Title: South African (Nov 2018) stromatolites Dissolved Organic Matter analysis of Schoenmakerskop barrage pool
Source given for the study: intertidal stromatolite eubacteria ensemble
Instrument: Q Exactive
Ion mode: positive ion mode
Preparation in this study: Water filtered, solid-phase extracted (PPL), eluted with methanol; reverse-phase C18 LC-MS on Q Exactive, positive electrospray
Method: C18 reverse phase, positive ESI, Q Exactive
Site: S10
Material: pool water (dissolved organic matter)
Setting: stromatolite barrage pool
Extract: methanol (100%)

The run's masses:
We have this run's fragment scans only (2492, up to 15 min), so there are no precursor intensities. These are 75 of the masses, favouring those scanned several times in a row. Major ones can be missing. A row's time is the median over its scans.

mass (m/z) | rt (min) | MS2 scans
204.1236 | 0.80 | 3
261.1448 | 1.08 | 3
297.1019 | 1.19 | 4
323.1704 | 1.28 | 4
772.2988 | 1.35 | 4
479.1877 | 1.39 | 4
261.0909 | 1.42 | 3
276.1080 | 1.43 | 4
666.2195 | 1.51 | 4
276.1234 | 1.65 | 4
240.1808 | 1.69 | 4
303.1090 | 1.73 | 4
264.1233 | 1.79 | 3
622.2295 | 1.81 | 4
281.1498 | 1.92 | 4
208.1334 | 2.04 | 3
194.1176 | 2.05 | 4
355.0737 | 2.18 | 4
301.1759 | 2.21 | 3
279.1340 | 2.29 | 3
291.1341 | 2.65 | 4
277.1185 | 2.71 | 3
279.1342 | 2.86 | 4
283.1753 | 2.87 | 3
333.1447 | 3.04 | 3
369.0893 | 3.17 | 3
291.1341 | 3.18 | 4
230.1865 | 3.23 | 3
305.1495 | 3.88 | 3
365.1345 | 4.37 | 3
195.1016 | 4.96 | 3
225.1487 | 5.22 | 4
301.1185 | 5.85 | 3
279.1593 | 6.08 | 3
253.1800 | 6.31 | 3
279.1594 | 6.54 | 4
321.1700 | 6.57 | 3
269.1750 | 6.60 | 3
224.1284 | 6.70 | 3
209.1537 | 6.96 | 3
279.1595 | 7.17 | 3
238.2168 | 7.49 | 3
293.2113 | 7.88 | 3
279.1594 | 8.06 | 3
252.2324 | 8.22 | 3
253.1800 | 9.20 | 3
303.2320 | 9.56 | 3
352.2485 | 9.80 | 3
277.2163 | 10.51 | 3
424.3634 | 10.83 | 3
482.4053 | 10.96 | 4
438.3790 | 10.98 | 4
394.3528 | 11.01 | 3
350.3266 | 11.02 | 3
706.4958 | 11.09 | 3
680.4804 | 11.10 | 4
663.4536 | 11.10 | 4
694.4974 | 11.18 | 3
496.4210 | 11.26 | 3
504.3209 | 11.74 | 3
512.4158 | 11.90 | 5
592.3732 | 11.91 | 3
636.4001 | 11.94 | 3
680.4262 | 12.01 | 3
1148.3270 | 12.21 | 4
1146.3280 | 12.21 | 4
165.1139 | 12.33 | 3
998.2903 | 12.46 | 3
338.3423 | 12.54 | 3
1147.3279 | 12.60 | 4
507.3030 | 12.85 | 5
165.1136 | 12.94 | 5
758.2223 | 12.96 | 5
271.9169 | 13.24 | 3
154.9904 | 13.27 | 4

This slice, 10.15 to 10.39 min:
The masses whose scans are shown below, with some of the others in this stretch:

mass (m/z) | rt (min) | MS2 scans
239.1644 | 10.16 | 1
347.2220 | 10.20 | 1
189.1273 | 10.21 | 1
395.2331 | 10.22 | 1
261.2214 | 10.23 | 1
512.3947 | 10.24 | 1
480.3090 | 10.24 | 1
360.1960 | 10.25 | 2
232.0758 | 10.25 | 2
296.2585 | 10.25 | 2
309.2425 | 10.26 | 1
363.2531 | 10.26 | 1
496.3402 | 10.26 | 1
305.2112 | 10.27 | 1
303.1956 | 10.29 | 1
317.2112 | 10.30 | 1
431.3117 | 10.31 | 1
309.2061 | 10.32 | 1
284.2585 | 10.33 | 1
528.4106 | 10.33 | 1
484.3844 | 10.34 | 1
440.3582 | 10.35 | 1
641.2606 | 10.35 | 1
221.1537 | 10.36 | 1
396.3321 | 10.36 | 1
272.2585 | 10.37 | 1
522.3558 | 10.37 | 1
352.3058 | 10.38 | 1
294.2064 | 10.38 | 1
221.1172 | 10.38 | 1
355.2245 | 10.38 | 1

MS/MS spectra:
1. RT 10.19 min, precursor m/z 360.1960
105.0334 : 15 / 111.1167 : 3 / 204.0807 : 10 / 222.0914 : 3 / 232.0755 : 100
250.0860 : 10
The ion is C24H26NO2+. Confidence 1.00.
Peak formulas, by exact mass:
  105.0334 C7H5O+
  204.0807 C15H10N+ (C9H16O2 lost)
  232.0755 C16H10NO+ (C8H16O lost)
  250.0860 C16H12NO2+ (C8H14 lost)

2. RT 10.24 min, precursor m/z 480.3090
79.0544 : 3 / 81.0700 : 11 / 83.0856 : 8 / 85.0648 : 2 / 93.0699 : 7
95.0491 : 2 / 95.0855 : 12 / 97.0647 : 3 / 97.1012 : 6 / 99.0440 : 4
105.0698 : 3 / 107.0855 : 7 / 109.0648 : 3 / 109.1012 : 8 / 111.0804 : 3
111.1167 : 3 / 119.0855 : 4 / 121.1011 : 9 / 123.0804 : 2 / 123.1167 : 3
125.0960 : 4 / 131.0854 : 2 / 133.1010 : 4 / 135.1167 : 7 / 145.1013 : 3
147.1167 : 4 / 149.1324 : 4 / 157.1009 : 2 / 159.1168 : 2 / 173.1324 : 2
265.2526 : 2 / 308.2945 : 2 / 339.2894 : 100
Lipid: LPE 18:1 (C23H46NO7P, [M+H]+). Double-bond position and branching are not determined.
Peak formulas, by exact mass:
  81.0700 C6H9+
  83.0856 C6H11+
  93.0699 C7H9+
  95.0855 C7H11+
  97.1012 C7H13+
  107.0855 C8H11+
  109.1012 C8H13+
  135.1167 C10H15+
  339.2894 C21H39O3+ (C2H8NO4P lost)

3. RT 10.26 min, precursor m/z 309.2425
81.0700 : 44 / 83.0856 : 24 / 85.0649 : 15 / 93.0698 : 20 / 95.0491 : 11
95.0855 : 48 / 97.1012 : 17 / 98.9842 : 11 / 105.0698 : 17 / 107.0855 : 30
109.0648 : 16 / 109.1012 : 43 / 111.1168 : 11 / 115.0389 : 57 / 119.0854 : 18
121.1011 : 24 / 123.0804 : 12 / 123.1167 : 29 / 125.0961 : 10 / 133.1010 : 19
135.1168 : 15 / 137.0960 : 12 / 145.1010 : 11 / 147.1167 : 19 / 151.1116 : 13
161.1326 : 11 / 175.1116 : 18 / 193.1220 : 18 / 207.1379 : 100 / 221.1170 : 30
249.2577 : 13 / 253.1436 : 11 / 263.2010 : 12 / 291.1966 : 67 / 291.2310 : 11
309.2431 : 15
The ion is C19H33O3+. Confidence 1.00.
Peak formulas, by exact mass:
  81.0700 C6H9+
  83.0856 C6H11+
  85.0649 C5H9O+
  93.0698 C7H9+
  95.0491 C6H7O+
  95.0855 C7H11+
  97.1012 C7H13+
  105.0698 C8H9+
  107.0855 C8H11+
  109.0648 C7H9O+
  109.1012 C8H13+
  111.1168 C8H15+ (C11H18O3 lost)
  115.0389 C5H7O3+ (C14H26 lost)
  119.0854 C9H11+ (C10H22O3 lost)
  123.0804 C8H11O+ (C11H22O2 lost)
  123.1167 C9H15+ (C10H18O3 lost)
  125.0961 C8H13O+ (C11H20O2 lost)
  135.1168 C10H15+ (C9H18O3 lost)
  137.0960 C9H13O+ (C10H20O2 lost)
  145.1010 C11H13+
  147.1167 C11H15+ (C8H18O3 lost)
  151.1116 C10H15O+ (C9H18O2 lost)
  161.1326 C12H17+ (C7H16O3 lost)
  193.1220 C12H17O2+ (C7H16O lost)
  207.1379 C13H19O2+ (C6H14O lost)
  263.2010 C17H27O2+ (C2H6O lost)
  291.2310 C19H31O2+ (H2O lost)
  309.2431 precursor

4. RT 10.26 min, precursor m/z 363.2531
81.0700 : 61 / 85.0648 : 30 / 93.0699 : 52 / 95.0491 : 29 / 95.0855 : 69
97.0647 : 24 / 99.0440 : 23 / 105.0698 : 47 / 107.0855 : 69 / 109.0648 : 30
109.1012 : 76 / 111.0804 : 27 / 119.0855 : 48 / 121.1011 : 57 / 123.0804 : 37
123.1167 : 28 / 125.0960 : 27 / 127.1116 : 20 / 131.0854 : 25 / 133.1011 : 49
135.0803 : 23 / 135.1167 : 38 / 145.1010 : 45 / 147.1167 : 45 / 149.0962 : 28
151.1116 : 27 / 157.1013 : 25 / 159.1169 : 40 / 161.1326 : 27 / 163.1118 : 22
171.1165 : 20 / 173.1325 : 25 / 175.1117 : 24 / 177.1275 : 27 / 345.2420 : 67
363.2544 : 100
The ion is C22H35O4+. Confidence 0.93.
Peak formulas, by exact mass:
  81.0700 C6H9+
  85.0648 C5H9O+
  93.0699 C7H9+
  95.0491 C6H7O+
  95.0855 C7H11+
  97.0647 C6H9O+
  99.0440 C5H7O2+
  105.0698 C8H9+
  107.0855 C8H11+
  109.0648 C7H9O+
  109.1012 C8H13+
  111.0804 C7H11O+
  119.0855 C9H11+
  123.0804 C8H11O+
  123.1167 C9H15+
  125.0960 C8H13O+
  127.1116 C8H15O+
  131.0854 C10H11+
  135.0803 C9H11O+
  135.1167 C10H15+
  145.1010 C11H13+
  147.1167 C11H15+
  149.0962 C10H13O+
  151.1116 C10H15O+
  157.1013 C12H13+
  159.1169 C12H15+
  161.1326 C12H17+
  163.1118 C11H15O+
  171.1165 C13H15+ (C9H20O4 lost)
  173.1325 C13H17+ (C9H18O4 lost)
  175.1117 C12H15O+ (C10H20O3 lost)
  177.1275 C12H17O+ (C10H18O3 lost)
  345.2420 C22H33O3+ (H2O lost)
  363.2544 precursor

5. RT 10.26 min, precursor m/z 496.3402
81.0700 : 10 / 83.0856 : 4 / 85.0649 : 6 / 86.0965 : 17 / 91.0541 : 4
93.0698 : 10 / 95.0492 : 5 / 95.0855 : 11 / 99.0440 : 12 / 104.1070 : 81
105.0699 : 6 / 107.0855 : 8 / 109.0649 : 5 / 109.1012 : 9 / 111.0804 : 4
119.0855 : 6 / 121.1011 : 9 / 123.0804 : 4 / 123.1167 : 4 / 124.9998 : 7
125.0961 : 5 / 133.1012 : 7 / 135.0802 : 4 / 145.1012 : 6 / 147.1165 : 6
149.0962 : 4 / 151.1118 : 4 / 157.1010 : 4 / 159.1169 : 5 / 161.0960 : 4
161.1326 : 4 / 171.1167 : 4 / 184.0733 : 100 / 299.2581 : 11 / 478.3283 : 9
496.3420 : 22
[M+H]+ of LPC 16:0, C24H50NO7P (rule-based lipid annotation).
Peak formulas, by exact mass:
  81.0700 C6H9+
  85.0649 C5H9O+
  86.0965 C5H12N+
  93.0698 C7H9+
  95.0492 C6H7O+
  95.0855 C7H11+
  99.0440 C5H7O2+
  104.1070 C5H14NO+
  105.0699 C8H9+
  107.0855 C8H11+
  109.0649 C7H9O+
  109.1012 C8H13+
  111.0804 C7H11O+
  119.0855 C9H11+
  123.0804 C8H11O+
  123.1167 C9H15+
  124.9998 C2H6O4P+
  125.0961 C8H13O+
  135.0802 C9H11O+
  145.1012 C11H13+
  147.1165 C11H15+
  159.1169 C12H15+
  161.1326 C12H17+
  184.0733 C5H15NO4P+
  299.2581 C18H35O3+ (C6H16NO4P lost)
  478.3283 C24H49NO6P+ (H2O lost)
  496.3420 precursor

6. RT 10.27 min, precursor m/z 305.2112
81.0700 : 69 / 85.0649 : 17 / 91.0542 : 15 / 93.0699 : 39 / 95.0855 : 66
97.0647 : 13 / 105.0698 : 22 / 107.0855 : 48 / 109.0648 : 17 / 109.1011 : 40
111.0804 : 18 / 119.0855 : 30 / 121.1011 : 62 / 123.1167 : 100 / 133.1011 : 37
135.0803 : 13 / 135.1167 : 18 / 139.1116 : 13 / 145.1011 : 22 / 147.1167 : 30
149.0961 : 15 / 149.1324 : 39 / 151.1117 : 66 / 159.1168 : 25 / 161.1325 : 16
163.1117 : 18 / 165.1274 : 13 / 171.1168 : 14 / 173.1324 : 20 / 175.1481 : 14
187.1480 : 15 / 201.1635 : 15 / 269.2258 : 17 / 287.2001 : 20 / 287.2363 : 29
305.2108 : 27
The ion is C19H29O3+. Confidence 1.00.
Peak formulas, by exact mass:
  81.0700 C6H9+
  85.0649 C5H9O+
  91.0542 C7H7+
  93.0699 C7H9+
  95.0855 C7H11+
  97.0647 C6H9O+
  105.0698 C8H9+
  107.0855 C8H11+ (C11H18O3 lost)
  109.0648 C7H9O+ (C12H20O2 lost)
  109.1011 C8H13+ (C11H16O3 lost)
  111.0804 C7H11O+ (C12H18O2 lost)
  119.0855 C9H11+ (C10H18O3 lost)
  123.1167 C9H15+ (C10H14O3 lost)
  135.0803 C9H11O+ (C10H18O2 lost)
  135.1167 C10H15+ (C9H14O3 lost)
  139.1116 C9H15O+ (C10H14O2 lost)
  145.1011 C11H13+ (C8H16O3 lost)
  147.1167 C11H15+ (C8H14O3 lost)
  149.0961 C10H13O+ (C9H16O2 lost)
  149.1324 C11H17+ (C8H12O3 lost)
  151.1117 C10H15O+ (C9H14O2 lost)
  159.1168 C12H15+ (C7H14O3 lost)
  161.1325 C12H17+ (C7H12O3 lost)
  163.1117 C11H15O+ (C8H14O2 lost)
  165.1274 C11H17O+ (C8H12O2 lost)
  171.1168 C13H15+ (C6H14O3 lost)
  173.1324 C13H17+ (C6H12O3 lost)
  175.1481 C13H19+ (C6H10O3 lost)
  187.1480 C14H19+ (C5H10O3 lost)
  201.1635 C15H21+ (C4H8O3 lost)
  287.2001 C19H27O2+ (H2O lost)
  305.2108 precursor

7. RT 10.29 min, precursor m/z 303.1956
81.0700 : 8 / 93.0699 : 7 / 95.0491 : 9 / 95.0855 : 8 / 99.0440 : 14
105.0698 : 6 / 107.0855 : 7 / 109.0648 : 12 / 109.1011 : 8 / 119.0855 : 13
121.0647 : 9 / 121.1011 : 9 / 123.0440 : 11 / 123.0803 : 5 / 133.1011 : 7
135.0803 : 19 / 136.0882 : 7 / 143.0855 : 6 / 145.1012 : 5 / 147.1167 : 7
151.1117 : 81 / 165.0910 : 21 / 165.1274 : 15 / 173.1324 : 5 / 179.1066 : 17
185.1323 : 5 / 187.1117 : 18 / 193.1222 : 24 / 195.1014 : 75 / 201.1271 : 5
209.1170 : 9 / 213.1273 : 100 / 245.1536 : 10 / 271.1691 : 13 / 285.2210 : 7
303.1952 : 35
The ion is C19H27O3+. Confidence 0.99.
Peak formulas, by exact mass:
  81.0700 C6H9+
  93.0699 C7H9+
  95.0491 C6H7O+
  95.0855 C7H11+
  99.0440 C5H7O2+
  105.0698 C8H9+ (C11H18O3 lost)
  107.0855 C8H11+ (C11H16O3 lost)
  109.0648 C7H9O+ (C12H18O2 lost)
  109.1011 C8H13+ (C11H14O3 lost)
  119.0855 C9H11+ (C10H16O3 lost)
  121.0647 C8H9O+ (C11H18O2 lost)
  123.0440 C7H7O2+ (C12H20O lost)
  123.0803 C8H11O+ (C11H16O2 lost)
  135.0803 C9H11O+ (C10H16O2 lost)
  143.0855 C11H11+ (C8H16O3 lost)
  145.1012 C11H13+ (C8H14O3 lost)
  147.1167 C11H15+ (C8H12O3 lost)
  151.1117 C10H15O+ (C9H12O2 lost)
  165.0910 C10H13O2+ (C9H14O lost)
  165.1274 C11H17O+ (C8H10O2 lost)
  173.1324 C13H17+ (C6H10O3 lost)
  179.1066 C11H15O2+ (C8H12O lost)
  185.1323 C14H17+ (C5H10O3 lost)
  187.1117 C13H15O+ (C6H12O2 lost)
  193.1222 C12H17O2+ (C7H10O lost)
  195.1014 C11H15O3+ (C8H12 lost)
  201.1271 C14H17O+ (C5H10O2 lost)
  209.1170 C12H17O3+ (C7H10 lost)
  213.1273 C15H17O+ (C4H10O2 lost)
  245.1536 C16H21O2+ (C3H6O lost)
  271.1691 C18H23O2+ (CH4O lost)
  303.1952 precursor

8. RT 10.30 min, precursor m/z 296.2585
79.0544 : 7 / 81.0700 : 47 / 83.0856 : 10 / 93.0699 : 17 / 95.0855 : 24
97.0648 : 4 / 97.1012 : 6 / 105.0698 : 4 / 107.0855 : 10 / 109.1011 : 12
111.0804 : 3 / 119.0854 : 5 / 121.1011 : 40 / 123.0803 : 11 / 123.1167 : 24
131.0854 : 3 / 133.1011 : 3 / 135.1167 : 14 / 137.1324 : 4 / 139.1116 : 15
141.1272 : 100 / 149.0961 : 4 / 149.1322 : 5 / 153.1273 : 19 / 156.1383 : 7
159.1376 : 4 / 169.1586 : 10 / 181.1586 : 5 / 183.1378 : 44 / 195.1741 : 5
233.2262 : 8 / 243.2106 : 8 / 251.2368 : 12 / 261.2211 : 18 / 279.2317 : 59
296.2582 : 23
The ion is C18H34NO2+. Confidence 1.00.
Peak formulas, by exact mass:
  79.0544 C6H7+
  81.0700 C6H9+
  83.0856 C6H11+
  93.0699 C7H9+
  95.0855 C7H11+
  97.0648 C6H9O+ (C12H25NO lost)
  97.1012 C7H13+ (C11H21NO2 lost)
  107.0855 C8H11+ (C10H23NO2 lost)
  109.1011 C8H13+ (C10H21NO2 lost)
  119.0854 C9H11+
  123.0803 C8H11O+ (C10H23NO lost)
  123.1167 C9H15+ (C9H19NO2 lost)
  135.1167 C10H15+ (C8H19NO2 lost)
  139.1116 C9H15O+ (C9H19NO lost)
  141.1272 C9H17O+ (C9H17NO lost)
  149.0961 C10H13O+
  149.1322 C11H17+ (C7H17NO2 lost)
  153.1273 C10H17O+ (C8H17NO lost)
  156.1383 C9H18NO+ (C9H16O lost)
  169.1586 C11H21O+ (C7H13NO lost)
  181.1586 C12H21O+ (C6H13NO lost)
  183.1378 C11H19O2+ (C7H15N lost)
  195.1741 C13H23O+ (C5H11NO lost)
  233.2262 C17H29+ (CH5NO2 lost)
  243.2106 C18H27+ (2 H2O + NH3 lost)
  251.2368 C17H31O+ (CH3NO lost)
  261.2211 C18H29O+ (H2O + NH3 lost)
  279.2317 C18H31O2+ (NH3 lost)
  296.2582 precursor

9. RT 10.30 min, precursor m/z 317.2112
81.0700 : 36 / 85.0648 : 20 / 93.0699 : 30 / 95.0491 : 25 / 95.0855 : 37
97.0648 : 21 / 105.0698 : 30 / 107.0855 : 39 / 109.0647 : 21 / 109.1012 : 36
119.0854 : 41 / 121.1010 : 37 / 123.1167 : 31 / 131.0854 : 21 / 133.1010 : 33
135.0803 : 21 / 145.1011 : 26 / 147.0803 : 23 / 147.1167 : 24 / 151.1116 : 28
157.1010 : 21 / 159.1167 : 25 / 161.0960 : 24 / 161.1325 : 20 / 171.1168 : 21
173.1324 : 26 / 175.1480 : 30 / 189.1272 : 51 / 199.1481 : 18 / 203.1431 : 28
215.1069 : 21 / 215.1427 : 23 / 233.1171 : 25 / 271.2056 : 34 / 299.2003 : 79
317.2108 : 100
The ion is C20H29O3+. Confidence 1.00.
Peak formulas, by exact mass:
  81.0700 C6H9+
  85.0648 C5H9O+
  93.0699 C7H9+
  95.0491 C6H7O+
  95.0855 C7H11+
  97.0648 C6H9O+
  105.0698 C8H9+
  107.0855 C8H11+
  109.0647 C7H9O+
  109.1012 C8H13+
  119.0854 C9H11+ (C11H18O3 lost)
  123.1167 C9H15+ (C11H14O3 lost)
  131.0854 C10H11+ (C10H18O3 lost)
  135.0803 C9H11O+ (C11H18O2 lost)
  145.1011 C11H13+ (C9H16O3 lost)
  147.0803 C10H11O+ (C10H18O2 lost)
  147.1167 C11H15+ (C9H14O3 lost)
  151.1116 C10H15O+ (C10H14O2 lost)
  157.1010 C12H13+ (C8H16O3 lost)
  159.1167 C12H15+ (C8H14O3 lost)
  161.0960 C11H13O+ (C9H16O2 lost)
  161.1325 C12H17+ (C8H12O3 lost)
  171.1168 C13H15+ (C7H14O3 lost)
  173.1324 C13H17+ (C7H12O3 lost)
  175.1480 C13H19+ (C7H10O3 lost)
  189.1272 C13H17O+ (C7H12O2 lost)
  199.1481 C15H19+ (C5H10O3 lost)
  203.1431 C14H19O+ (C6H10O2 lost)
  215.1069 C14H15O2+ (C6H14O lost)
  215.1427 C15H19O+ (C5H10O2 lost)
  233.1171 C14H17O3+ (C6H12 lost)
  271.2056 C19H27O+ (CH2O2 lost)
  299.2003 C20H27O2+ (H2O lost)
  317.2108 precursor

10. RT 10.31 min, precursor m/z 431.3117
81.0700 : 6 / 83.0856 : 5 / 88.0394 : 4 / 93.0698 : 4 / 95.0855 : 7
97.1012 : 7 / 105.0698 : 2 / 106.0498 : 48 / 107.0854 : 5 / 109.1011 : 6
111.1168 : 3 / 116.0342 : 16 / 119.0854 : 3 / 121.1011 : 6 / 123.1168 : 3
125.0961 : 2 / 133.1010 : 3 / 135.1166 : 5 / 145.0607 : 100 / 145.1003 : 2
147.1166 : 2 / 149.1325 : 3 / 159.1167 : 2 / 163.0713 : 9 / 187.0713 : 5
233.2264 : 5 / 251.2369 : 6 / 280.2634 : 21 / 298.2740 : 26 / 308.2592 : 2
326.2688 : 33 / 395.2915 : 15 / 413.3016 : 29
Ion C22H43N2O6+, likely [M+H]+ of C22H42N2O6; structure open. Confidence 0.98.
Peak formulas, by exact mass:
  81.0700 C6H9+
  83.0856 C6H11+
  88.0394 C3H6NO2+
  93.0698 C7H9+
  95.0855 C7H11+
  97.1012 C7H13+
  106.0498 C3H8NO3+
  107.0854 C8H11+
  109.1011 C8H13+
  116.0342 C4H6NO3+
  135.1166 C10H15+
  145.0607 C5H9N2O3+
  163.0713 C5H11N2O4+
  187.0713 C7H11N2O4+
  233.2264 C17H29+ (C5H14N2O6 lost)
  251.2369 C17H31O+ (C5H12N2O5 lost)
  280.2634 C18H34NO+ (C4H9NO5 lost)
  298.2740 C18H36NO2+ (C4H7NO4 lost)
  326.2688 C19H36NO3+ (C3H7NO3 lost)
  395.2915 C22H39N2O4+ (2 H2O lost)
  413.3016 C22H41N2O5+ (H2O lost)

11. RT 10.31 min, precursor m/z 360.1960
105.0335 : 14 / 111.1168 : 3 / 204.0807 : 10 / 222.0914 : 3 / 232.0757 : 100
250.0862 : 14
The ion is C24H26NO2+. Confidence 1.00.
Peak formulas, by exact mass:
  105.0335 C7H5O+
  204.0807 C15H10N+ (C9H16O2 lost)
  232.0757 C16H10NO+ (C8H16O lost)
  250.0862 C16H12NO2+ (C8H14 lost)

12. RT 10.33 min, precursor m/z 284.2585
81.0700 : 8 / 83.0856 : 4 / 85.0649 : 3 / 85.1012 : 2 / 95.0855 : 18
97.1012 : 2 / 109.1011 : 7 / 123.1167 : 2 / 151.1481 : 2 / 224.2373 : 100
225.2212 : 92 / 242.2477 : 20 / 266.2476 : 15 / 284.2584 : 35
Ion C17H34NO2+, likely [M+H]+ of C17H33NO2; structure open. Confidence 0.95.
Structure candidates for C17H33NO2 [M+H]+, most likely first:
  CCCCCCCCCCCC(=O)CCCNC(C)=O (in silico) (16%)
  something else (84%)
Peak formulas, by exact mass:
  81.0700 C6H9+
  83.0856 C6H11+
  95.0855 C7H11+ (C10H23NO2 lost)
  109.1011 C8H13+ (C9H21NO2 lost)
  224.2373 C15H30N+ (C2H4O2 lost)
  225.2212 C15H29O+ (C2H5NO lost)
  242.2477 C15H32NO+ (C2H2O lost)
  266.2476 C17H32NO+ (H2O lost)
  284.2584 precursor

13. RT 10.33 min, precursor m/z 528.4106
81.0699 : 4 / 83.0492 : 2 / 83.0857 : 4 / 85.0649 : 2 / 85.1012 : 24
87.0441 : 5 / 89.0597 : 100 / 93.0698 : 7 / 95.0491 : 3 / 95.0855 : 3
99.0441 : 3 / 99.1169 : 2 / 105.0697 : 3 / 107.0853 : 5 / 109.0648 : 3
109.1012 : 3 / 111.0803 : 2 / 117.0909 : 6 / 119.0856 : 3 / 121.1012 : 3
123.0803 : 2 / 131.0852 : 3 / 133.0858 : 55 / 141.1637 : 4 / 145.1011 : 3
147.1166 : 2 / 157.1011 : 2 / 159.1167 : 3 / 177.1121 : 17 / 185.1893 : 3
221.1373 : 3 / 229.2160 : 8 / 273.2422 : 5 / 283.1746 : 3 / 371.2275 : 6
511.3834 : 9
Ion C26H58NO9+, likely [M+NH4]+ of C26H54O9; structure open. Confidence 0.99.
Structure candidates for C26H54O9 [M+NH4]+, most likely first:
  CCCCCCCCCCOCCOCCOCCOCCOCCOCCOCCOCCO (46%)
  CC(C)CCCCCCCOCCOCCOCCOCCOCCOCCOCCOCCO (5%)
  something else (49%)
Peak formulas, by exact mass:
  81.0699 C6H9+
  85.1012 C6H13+
  87.0441 C4H7O2+
  89.0597 C4H9O2+
  93.0698 C7H9+
  107.0853 C8H11+
  117.0909 C6H13O2+
  177.1121 C8H17O4+
  229.2160 C14H29O2+
  273.2422 C16H33O3+
  371.2275 C16H35O9+ (C10H23N lost)
  511.3834 C26H55O9+ (NH3 lost)

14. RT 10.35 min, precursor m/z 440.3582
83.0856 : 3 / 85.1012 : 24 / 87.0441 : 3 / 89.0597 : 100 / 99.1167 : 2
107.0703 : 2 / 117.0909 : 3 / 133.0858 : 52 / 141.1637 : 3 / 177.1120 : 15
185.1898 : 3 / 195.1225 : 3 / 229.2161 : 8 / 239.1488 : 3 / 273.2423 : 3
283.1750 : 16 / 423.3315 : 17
Ion C22H50NO7+, likely [M+NH4]+ of C22H46O7; structure open. Confidence 1.00.
Structure candidates for C22H46O7 [M+NH4]+, most likely first:
  CCCCCCCCCCOCCOCCOCCOCCOCCOCCO (45%)
  CC(C)CCCCCCCOCCOCCOCCOCCOCCOCCO (6%)
  something else (49%)
Peak formulas, by exact mass:
  85.1012 C6H13+
  89.0597 C4H9O2+
  177.1120 C8H17O4+
  229.2161 C14H29O2+
  283.1750 C12H27O7+ (C10H23N lost)
  423.3315 C22H47O7+ (NH3 lost)

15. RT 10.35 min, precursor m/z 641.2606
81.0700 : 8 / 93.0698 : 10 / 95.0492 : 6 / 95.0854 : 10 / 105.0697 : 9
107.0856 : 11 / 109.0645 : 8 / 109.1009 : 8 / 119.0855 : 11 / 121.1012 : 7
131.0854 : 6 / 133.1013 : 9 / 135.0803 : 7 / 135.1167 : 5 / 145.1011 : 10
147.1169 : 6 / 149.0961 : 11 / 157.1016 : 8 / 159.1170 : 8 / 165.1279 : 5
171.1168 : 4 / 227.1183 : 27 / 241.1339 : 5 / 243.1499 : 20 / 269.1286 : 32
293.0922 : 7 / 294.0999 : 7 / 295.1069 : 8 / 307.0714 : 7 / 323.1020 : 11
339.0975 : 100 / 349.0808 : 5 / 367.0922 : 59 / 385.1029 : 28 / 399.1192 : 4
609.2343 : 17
Ion C35H37N4O8+, likely [M+H]+ of C35H36N4O8; structure open. Confidence 0.99. Likely class: Tetrapyrroles and derivatives.
Peak formulas, by exact mass:
  81.0700 C6H9+
  93.0698 C7H9+
  95.0492 C6H7O+
  95.0854 C7H11+
  105.0697 C8H9+
  107.0856 C8H11+
  109.0645 C7H9O+
  109.1009 C8H13+
  119.0855 C9H11+
  131.0854 C10H11+
  135.0803 C9H11O+
  135.1167 C10H15+
  145.1011 C11H13+
  147.1169 C11H15+
  149.0961 C10H13O+
  157.1016 C12H13+
  159.1170 C12H15+
  165.1279 C11H17O+
  171.1168 C13H15+
  227.1183 C14H15N2O+
  241.1339 C15H17N2O+
  243.1499 C15H19N2O+
  269.1286 C16H17N2O2+
  293.0922 C17H13N2O3+
  295.1069 C17H15N2O3+
  307.0714 C17H11N2O4+
  323.1020 C18H15N2O4+
  339.0975 C18H15N2O5+
  349.0808 C19H13N2O5+
  367.0922 C19H15N2O6+
  385.1029 C19H17N2O7+
  399.1192 C20H19N2O7+
  609.2343 C34H33N4O7+ (CH4O lost)

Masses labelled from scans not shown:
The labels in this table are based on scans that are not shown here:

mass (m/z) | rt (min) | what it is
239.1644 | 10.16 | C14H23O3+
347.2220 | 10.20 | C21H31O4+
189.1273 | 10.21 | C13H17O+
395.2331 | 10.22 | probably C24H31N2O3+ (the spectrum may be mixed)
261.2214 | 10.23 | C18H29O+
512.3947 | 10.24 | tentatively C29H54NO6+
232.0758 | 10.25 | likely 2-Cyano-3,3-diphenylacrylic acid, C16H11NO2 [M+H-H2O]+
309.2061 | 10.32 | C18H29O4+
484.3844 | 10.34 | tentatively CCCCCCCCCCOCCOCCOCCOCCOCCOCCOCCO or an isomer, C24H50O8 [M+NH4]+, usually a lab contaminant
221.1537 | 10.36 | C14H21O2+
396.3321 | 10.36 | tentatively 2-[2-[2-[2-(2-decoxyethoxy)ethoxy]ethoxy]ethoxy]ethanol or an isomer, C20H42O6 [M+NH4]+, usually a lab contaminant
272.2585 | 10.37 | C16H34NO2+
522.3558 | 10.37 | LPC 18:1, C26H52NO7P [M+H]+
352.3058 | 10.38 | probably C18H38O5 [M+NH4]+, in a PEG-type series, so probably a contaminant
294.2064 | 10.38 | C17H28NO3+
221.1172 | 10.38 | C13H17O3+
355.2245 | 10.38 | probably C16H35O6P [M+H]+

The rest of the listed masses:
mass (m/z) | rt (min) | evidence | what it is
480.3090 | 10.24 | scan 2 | LPE 18:1, C23H46NO7P [M+H]+
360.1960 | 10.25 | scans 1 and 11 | C24H26NO2+
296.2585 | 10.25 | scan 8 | C18H34NO2+
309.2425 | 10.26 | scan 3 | C19H33O3+
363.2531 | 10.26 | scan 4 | C22H35O4+
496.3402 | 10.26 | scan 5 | LPC 16:0, C24H50NO7P [M+H]+
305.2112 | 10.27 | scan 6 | C19H29O3+
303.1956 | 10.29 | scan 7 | C19H27O3+
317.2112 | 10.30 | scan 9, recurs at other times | C20H29O3+ (perhaps background, or a peak's tail)
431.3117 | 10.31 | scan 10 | probably C22H42N2O6 [M+H]+
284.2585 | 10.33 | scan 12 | probably C17H33NO2 [M+H]+
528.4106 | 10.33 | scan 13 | probably C26H54O9 [M+NH4]+, in a PEG-type series, so probably a contaminant
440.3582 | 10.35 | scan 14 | probably C22H46O7 [M+NH4]+, in a PEG-type series, so probably a contaminant
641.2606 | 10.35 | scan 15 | probably C35H36N4O8 [M+H]+